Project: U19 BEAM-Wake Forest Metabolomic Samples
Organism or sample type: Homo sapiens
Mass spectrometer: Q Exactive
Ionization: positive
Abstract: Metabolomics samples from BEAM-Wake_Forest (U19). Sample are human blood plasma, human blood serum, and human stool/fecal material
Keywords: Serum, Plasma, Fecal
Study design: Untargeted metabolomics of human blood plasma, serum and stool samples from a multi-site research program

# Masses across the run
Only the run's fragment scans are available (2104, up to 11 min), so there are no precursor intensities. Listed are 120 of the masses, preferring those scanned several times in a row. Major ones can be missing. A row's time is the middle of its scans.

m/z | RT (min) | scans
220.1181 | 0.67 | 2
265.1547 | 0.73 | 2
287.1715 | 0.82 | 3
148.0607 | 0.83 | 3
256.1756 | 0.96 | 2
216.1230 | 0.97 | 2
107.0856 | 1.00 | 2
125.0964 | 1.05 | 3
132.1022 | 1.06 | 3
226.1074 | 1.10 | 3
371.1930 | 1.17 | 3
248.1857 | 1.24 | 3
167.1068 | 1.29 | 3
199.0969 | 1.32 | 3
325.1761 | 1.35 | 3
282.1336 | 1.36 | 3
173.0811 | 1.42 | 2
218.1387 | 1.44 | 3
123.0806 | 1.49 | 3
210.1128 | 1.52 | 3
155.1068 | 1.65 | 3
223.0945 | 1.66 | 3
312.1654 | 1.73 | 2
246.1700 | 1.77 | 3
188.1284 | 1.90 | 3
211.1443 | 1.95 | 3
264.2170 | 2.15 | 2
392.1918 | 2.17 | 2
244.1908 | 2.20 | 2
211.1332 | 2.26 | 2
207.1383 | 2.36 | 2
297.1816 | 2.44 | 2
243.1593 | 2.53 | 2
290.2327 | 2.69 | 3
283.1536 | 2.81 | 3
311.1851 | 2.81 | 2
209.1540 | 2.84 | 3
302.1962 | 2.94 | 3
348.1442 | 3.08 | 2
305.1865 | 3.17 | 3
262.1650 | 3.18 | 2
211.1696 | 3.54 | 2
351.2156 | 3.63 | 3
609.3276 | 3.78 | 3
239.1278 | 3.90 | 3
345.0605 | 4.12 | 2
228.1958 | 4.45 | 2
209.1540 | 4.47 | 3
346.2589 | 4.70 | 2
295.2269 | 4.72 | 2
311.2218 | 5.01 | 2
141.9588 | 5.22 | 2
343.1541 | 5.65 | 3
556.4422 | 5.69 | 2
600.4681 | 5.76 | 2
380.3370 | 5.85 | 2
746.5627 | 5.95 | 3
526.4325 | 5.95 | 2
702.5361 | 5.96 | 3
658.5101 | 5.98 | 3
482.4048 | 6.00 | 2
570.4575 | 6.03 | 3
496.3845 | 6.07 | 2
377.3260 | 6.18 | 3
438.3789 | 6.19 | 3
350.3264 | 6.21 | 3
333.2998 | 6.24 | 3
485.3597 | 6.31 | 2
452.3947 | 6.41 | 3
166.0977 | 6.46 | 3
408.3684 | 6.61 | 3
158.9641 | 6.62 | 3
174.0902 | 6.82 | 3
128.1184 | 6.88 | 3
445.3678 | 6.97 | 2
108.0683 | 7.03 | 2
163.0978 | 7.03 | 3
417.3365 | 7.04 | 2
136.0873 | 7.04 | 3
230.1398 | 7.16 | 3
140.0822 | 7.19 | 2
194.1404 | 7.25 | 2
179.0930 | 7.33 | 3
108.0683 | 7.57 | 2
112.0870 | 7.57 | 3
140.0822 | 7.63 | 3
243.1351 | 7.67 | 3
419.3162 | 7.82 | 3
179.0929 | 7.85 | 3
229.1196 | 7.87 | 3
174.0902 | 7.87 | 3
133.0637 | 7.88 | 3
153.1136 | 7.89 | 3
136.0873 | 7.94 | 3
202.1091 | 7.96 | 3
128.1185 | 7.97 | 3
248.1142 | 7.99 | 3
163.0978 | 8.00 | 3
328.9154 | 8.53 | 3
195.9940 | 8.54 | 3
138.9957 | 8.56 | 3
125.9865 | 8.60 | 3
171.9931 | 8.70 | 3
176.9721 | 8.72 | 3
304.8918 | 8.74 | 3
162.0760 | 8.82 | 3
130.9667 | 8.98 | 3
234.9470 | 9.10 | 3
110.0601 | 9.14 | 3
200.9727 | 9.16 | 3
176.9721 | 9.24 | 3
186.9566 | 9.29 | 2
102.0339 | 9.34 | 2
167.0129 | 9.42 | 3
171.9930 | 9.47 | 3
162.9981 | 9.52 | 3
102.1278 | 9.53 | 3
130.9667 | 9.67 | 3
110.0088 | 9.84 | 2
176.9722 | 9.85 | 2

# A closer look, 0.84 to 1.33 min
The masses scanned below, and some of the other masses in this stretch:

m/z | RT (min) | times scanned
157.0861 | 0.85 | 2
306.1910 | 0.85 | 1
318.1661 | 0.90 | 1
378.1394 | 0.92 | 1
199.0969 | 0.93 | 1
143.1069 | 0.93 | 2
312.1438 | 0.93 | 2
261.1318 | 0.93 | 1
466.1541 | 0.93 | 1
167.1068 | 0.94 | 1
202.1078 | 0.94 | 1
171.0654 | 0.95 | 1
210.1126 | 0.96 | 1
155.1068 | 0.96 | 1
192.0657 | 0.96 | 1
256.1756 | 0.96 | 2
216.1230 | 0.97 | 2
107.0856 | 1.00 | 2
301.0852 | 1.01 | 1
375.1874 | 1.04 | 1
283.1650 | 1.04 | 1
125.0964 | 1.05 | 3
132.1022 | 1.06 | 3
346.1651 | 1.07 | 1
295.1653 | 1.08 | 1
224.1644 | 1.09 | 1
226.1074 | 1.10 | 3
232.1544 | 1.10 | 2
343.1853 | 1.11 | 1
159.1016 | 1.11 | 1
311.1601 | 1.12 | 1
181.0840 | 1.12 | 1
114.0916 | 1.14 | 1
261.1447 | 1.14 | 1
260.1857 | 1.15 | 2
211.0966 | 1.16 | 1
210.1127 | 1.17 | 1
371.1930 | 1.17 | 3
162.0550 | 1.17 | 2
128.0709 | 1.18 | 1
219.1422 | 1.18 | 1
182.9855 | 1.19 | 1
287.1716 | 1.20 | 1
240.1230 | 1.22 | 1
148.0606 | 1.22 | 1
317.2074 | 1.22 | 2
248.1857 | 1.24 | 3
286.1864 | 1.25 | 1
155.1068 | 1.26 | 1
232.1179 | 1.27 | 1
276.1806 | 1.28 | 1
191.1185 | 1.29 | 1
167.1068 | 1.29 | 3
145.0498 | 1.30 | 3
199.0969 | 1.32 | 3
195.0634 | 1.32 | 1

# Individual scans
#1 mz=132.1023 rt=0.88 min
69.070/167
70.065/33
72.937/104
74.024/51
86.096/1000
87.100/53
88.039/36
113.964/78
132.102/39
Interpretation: Ion C6H14NO2+, likely [M+H]+ of C6H13NO2; structure open. Likely class: Carboxylic acids and derivatives.
Ranked candidates for C6H13NO2 [M+H]+: Leucine, CC(C)CC(N)C(=O)O 22%; Isoleucine, CCC(C)C(N)C(=O)O 12%; Norleucine, CCCCC(N)C(=O)O 5%; other 61%

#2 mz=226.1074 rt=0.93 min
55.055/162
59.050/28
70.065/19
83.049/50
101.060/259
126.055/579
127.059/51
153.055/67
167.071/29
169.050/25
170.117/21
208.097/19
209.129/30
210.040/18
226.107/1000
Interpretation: Assigned ions: 126.055 C6H8NO2+, 101.060 C5H9O2+. Ion C11H16NO4+, likely [M+H]+ of C11H15NO4; structure open.
Ranked candidates for C11H15NO4 [M+H]+: 5-(3-hydroxy-2-methyl-4-oxo-1-pyridinyl)pentanoic acid, Cc1c(O)c(=O)ccn1CCCCC(=O)O 17%; Cc1cc(O)cc(=O)n1CCCCC(=O)O (in silico) 6%; other 77%

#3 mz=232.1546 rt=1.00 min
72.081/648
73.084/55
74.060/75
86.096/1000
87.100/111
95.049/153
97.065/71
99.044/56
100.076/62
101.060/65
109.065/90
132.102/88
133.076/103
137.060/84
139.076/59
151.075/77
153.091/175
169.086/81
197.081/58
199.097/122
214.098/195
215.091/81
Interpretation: The ion is C11H22NO4+. Likely class: Carboxylic acids and derivatives.

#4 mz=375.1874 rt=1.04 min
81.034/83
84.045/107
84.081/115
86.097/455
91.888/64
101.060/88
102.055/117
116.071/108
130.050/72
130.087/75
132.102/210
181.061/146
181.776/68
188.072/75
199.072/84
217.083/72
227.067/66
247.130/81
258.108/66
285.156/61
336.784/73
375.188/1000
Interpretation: Ion C15H27N4O7+, likely [M+H]+ of C15H26N4O7; structure open. This scan alone may not settle the call.

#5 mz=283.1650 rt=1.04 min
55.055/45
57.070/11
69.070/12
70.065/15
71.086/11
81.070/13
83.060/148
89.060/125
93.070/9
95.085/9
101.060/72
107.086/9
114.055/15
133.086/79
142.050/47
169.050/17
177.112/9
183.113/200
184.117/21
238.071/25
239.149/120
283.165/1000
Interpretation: Tentative composition C14H23N2O4+. This ion alone may not settle the call.

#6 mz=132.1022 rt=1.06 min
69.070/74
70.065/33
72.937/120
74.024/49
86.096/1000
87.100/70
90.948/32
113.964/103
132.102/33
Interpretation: Assigned ions: 86.096 C5H12N+, 74.024 C2H4NO2+, 69.070 C5H9+. Ion C6H14NO2+, likely [M+H]+ of C6H13NO2; structure open. Likely class: Carboxylic acids and derivatives.
Ranked candidates for C6H13NO2 [M+H]+: Leucine, CC(C)CC(N)C(=O)O 22%; Isoleucine, CCC(C)C(N)C(=O)O 12%; Norleucine, CCCCC(N)C(=O)O 5%; other 61%

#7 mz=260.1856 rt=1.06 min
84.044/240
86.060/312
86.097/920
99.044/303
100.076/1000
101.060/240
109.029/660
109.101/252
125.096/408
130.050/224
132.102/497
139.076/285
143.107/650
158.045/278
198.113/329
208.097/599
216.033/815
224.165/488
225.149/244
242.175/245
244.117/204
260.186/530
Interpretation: The ion is C13H26NO4+.

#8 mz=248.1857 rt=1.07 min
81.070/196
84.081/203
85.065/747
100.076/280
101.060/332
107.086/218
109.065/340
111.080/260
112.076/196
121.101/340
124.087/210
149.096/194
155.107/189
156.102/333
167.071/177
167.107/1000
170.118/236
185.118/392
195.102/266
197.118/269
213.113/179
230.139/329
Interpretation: The ion is C12H26NO4+.

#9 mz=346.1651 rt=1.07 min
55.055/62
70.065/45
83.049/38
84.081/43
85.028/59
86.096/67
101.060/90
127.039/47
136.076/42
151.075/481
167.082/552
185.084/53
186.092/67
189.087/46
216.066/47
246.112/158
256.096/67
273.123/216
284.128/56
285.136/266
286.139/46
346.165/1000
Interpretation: Tentative composition C19H24NO5+.

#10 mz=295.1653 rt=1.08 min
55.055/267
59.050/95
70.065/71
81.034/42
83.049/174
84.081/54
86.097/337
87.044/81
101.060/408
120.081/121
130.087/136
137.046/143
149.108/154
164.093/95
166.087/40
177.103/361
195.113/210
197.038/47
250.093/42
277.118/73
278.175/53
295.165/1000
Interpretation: Precursor loses C6H10O4 to 149.108. Ion C15H23N2O4+, likely [M+H]+ of C15H22N2O4; structure open. Likely class: Carboxylic acids and derivatives. This scan alone may not settle the call.
Ranked candidates for C15H22N2O4 [M+H]+: H-Leu-Tyr-OH, CC(C)CC(N)C(=O)NC(Cc1ccc(O)cc1)C(=O)O 15%; Ile-Tyr, CCC(C)C(N)C(=O)NC(Cc1ccc(O)cc1)C(=O)O 9%; other 76%

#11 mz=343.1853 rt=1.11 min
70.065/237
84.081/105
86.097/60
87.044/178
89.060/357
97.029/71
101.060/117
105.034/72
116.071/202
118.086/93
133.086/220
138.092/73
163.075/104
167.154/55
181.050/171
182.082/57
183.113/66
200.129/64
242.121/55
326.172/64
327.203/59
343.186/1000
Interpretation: Tentative composition C16H27N2O6+. This scan alone may not settle the call.

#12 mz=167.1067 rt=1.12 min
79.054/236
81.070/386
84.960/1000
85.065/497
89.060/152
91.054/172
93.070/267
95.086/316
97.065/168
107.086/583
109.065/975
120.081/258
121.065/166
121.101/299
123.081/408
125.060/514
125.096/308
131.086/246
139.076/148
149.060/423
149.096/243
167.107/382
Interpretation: Precursor loses C2H2O to 125.096, C3H6 to 125.060, CH2O2 to 121.101, C2H4O2 to 107.086. Small ions: 125.060 C7H9O2+, 123.081 C8H11O+, 109.065 C7H9O+, 107.086 C8H11+, 85.065 C5H9O+. Formula: undetermined. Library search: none.

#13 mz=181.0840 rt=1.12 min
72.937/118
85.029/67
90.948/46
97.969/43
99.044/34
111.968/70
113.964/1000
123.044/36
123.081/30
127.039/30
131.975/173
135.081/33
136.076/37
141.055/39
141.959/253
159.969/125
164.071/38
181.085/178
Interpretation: The ion is C8H14NaO3+. This ion alone may not settle the call. Much of the strong signal is not assigned to this ion.

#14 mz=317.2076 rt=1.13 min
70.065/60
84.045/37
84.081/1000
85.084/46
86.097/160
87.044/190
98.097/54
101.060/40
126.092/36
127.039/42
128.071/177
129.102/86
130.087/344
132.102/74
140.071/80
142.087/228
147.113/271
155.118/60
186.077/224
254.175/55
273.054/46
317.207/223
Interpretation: Ion C15H29N2O5+, likely [M+H]+ of C15H28N2O5; structure open.
Ranked candidates for C15H28N2O5 [M+H]+: 9-[[(5S)-5-amino-5-carboxypentyl]amino]-9-oxononanoic acid, NC(CCCCNC(=O)CCCCCCCC(=O)O)C(=O)O 13%; 9-[[(1S)-5-amino-1-carboxypentyl]amino]-9-oxononanoic acid, NCCCCC(NC(=O)CCCCCCCC(=O)O)C(=O)O (in silico) 4%; other 83%

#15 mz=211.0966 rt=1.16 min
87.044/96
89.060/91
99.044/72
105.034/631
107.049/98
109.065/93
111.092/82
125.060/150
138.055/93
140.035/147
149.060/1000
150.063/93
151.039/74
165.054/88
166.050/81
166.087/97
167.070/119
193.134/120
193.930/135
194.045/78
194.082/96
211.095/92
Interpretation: Assigned ions: 167.070 C9H11O3+, 149.060 C9H9O2+, 125.060 C7H9O2+, 107.049 C7H7O+, 105.034 C7H5O+, 87.044 C4H7O2+. Ion C11H15O4+, likely [M+H]+ of C11H14O4; structure open.
Ranked candidates for C11H14O4 [M+H]+: 2-(2-Hydroxyethoxy)ethyl benzoate, O=C(OCCOCCO)c1ccccc1 21%; other 79%

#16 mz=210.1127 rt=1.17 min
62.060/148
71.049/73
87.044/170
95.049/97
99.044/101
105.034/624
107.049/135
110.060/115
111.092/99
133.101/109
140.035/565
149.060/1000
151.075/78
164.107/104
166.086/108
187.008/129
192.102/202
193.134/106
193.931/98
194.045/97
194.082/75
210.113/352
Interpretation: The ion is C11H16NO3+.
Ranked candidates for C11H15NO3 [M+H]+: N,N-bis(2-hydroxyethyl)benzamide, O=C(c1ccccc1)N(CCO)CCO 10%; other 90%

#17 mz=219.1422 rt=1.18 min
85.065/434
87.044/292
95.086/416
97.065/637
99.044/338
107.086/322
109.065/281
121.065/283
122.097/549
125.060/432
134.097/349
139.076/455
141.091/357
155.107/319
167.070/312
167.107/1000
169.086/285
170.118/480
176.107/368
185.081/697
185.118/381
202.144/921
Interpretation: Tentative composition C10H20NO4+. The selected precursor is its M+1 isotope peak.

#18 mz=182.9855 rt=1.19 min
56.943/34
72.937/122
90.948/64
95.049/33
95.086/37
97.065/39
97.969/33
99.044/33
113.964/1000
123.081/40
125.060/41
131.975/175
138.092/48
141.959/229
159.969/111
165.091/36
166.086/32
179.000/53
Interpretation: Reads as inorganic or metal-containing ion.

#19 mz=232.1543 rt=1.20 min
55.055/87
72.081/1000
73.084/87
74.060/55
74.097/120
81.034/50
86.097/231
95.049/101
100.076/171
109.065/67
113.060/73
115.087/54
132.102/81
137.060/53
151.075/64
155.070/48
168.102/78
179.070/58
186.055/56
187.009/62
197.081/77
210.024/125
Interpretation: Fragment formulas: 100.076 C5H10NO+, 95.049 C6H7O+, 86.097 C5H12N+, 74.097 C4H12N+, 72.081 C4H10N+, 55.055 C4H7+. The ion is C11H22NO4+.

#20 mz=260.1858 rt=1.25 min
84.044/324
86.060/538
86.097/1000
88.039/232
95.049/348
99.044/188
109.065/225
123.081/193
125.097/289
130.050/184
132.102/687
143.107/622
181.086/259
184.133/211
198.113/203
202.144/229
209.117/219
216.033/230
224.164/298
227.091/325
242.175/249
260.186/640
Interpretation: Peaks explained: 143.107 C8H15O2+, 132.102 C6H14NO2+, 86.097 C5H12N+, 86.060 C4H8NO+. The ion is C13H26NO4+. Likely class: Carboxylic acids and derivatives.

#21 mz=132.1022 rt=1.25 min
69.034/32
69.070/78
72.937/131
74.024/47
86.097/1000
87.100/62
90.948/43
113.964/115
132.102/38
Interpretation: Fragments: 86.097 C5H12N+, 74.024 C2H4NO2+, 69.070 C5H9+. Ion C6H14NO2+, likely [M+H]+ of C6H13NO2; structure open.
Ranked candidates for C6H13NO2 [M+H]+: Leucine, CC(C)CC(N)C(=O)O 22%; Isoleucine, CCC(C)C(N)C(=O)O 12%; Norleucine, CCCCC(N)C(=O)O 5%; other 61%

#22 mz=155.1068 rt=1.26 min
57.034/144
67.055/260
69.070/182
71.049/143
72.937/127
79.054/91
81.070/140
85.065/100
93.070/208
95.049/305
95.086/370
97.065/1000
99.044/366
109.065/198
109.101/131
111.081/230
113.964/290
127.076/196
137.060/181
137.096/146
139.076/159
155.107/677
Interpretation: The ion is C9H15O2+.

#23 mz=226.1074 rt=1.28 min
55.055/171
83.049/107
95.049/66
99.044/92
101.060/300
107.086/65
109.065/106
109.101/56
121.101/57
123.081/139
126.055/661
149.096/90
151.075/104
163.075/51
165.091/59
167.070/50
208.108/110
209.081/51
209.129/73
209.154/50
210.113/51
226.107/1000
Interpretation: Ion C11H16NO4+, likely [M+H]+ of C11H15NO4; structure open.
Ranked candidates for C11H15NO4 [M+H]+: 5-(3-hydroxy-2-methyl-4-oxo-1-pyridinyl)pentanoic acid, Cc1c(O)c(=O)ccn1CCCCC(=O)O 17%; other 83%

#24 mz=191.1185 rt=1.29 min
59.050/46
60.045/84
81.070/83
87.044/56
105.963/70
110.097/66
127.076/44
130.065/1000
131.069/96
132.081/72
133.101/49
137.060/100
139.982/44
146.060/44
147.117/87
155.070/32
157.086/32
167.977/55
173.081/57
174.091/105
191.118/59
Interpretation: The ion is C11H15N2O+. Likely class: Indoles and derivatives.

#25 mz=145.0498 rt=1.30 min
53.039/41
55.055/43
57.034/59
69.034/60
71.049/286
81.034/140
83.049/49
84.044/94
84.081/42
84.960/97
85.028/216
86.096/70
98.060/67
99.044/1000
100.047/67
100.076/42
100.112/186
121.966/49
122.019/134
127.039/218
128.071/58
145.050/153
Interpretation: The ion is C6H9O4+.

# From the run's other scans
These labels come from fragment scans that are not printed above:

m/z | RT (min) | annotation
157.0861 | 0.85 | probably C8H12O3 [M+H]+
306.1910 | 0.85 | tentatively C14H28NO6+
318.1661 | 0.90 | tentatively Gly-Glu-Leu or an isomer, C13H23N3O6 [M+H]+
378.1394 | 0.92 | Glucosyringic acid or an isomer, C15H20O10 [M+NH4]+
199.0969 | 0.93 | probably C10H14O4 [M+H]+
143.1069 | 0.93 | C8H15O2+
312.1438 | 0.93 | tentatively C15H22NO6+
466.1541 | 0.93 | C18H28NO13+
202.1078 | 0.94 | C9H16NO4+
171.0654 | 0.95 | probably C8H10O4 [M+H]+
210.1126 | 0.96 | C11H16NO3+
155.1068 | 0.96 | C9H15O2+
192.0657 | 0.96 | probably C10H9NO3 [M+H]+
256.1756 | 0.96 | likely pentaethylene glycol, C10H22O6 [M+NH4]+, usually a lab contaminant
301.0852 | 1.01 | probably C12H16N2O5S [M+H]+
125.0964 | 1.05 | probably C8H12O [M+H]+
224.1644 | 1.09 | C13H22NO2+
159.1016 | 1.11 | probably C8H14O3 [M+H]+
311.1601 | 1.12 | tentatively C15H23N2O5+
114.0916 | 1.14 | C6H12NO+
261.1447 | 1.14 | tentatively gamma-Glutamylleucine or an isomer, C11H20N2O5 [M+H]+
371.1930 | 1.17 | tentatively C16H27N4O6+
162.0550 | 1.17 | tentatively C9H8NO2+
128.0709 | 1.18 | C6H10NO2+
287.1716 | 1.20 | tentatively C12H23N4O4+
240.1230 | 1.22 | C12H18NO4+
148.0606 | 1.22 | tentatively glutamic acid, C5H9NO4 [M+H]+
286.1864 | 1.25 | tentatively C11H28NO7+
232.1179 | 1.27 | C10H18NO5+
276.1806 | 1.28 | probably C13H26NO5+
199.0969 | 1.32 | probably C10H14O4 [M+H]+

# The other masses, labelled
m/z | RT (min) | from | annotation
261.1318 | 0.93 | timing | probably [M+Na]+ of the molecule that gives 256.1756 (likely pentaethylene glycol), usually a lab contaminant
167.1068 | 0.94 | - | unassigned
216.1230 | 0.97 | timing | probably [M+NH4]+ of the molecule that gives 199.0969 (C10H14O4)
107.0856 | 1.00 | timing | probably [M+H-H2O]+ of the molecule that gives 125.0964 (C8H12O)
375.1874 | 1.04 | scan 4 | probably C15H26N4O7 [M+H]+
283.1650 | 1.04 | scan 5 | tentatively C14H23N2O4+
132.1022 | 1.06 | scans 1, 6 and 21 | probably C6H13NO2 [M+H]+
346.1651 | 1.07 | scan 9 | tentatively C19H24NO5+
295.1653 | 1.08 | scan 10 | probably C15H22N2O4 [M+H]+
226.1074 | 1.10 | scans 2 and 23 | probably C11H15NO4 [M+H]+
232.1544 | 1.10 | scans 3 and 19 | C11H22NO4+
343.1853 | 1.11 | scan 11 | tentatively C16H27N2O6+
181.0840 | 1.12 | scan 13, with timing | probably [M+Na]+ of the molecule that gives 159.1016 (C8H14O3)
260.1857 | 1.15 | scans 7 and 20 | C13H26NO4+
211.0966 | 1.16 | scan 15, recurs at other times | probably C11H14O4 [M+H]+ (perhaps background, or a peak's tail)
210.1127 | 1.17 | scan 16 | C11H16NO3+
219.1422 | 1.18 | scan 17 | perhaps an isotope peak of C10H20NO4+
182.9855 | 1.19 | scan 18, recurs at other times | probably an inorganic or metal-containing ion (perhaps background, or a peak's tail)
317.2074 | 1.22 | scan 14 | probably C15H28N2O5 [M+H]+
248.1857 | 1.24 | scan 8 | C12H26NO4+
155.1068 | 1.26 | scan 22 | C9H15O2+
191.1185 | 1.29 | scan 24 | C11H15N2O+
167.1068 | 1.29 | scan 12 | unassigned
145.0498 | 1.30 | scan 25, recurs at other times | C6H9O4+ (perhaps background, or a peak's tail)
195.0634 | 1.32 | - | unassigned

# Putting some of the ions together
- At 0.93 min, 2 masses probably come from one molecule, C10H14O4: 199.0969 [M+H]+ and 216.1230 [M+NH4]+.
- At 0.96 min, 2 masses probably come from one molecule, likely pentaethylene glycol (C10H22O6), usually a lab contaminant: 256.1756 [M+NH4]+ and 261.1318 [M+Na]+.
- At 1.05 min, 2 masses probably come from one molecule, C8H12O: 125.0964 [M+H]+ and 107.0856 [M+H-H2O]+.
- At 1.11 min, 2 masses probably come from one molecule, C8H14O3: 159.1016 [M+H]+ and 181.0840 [M+Na]+.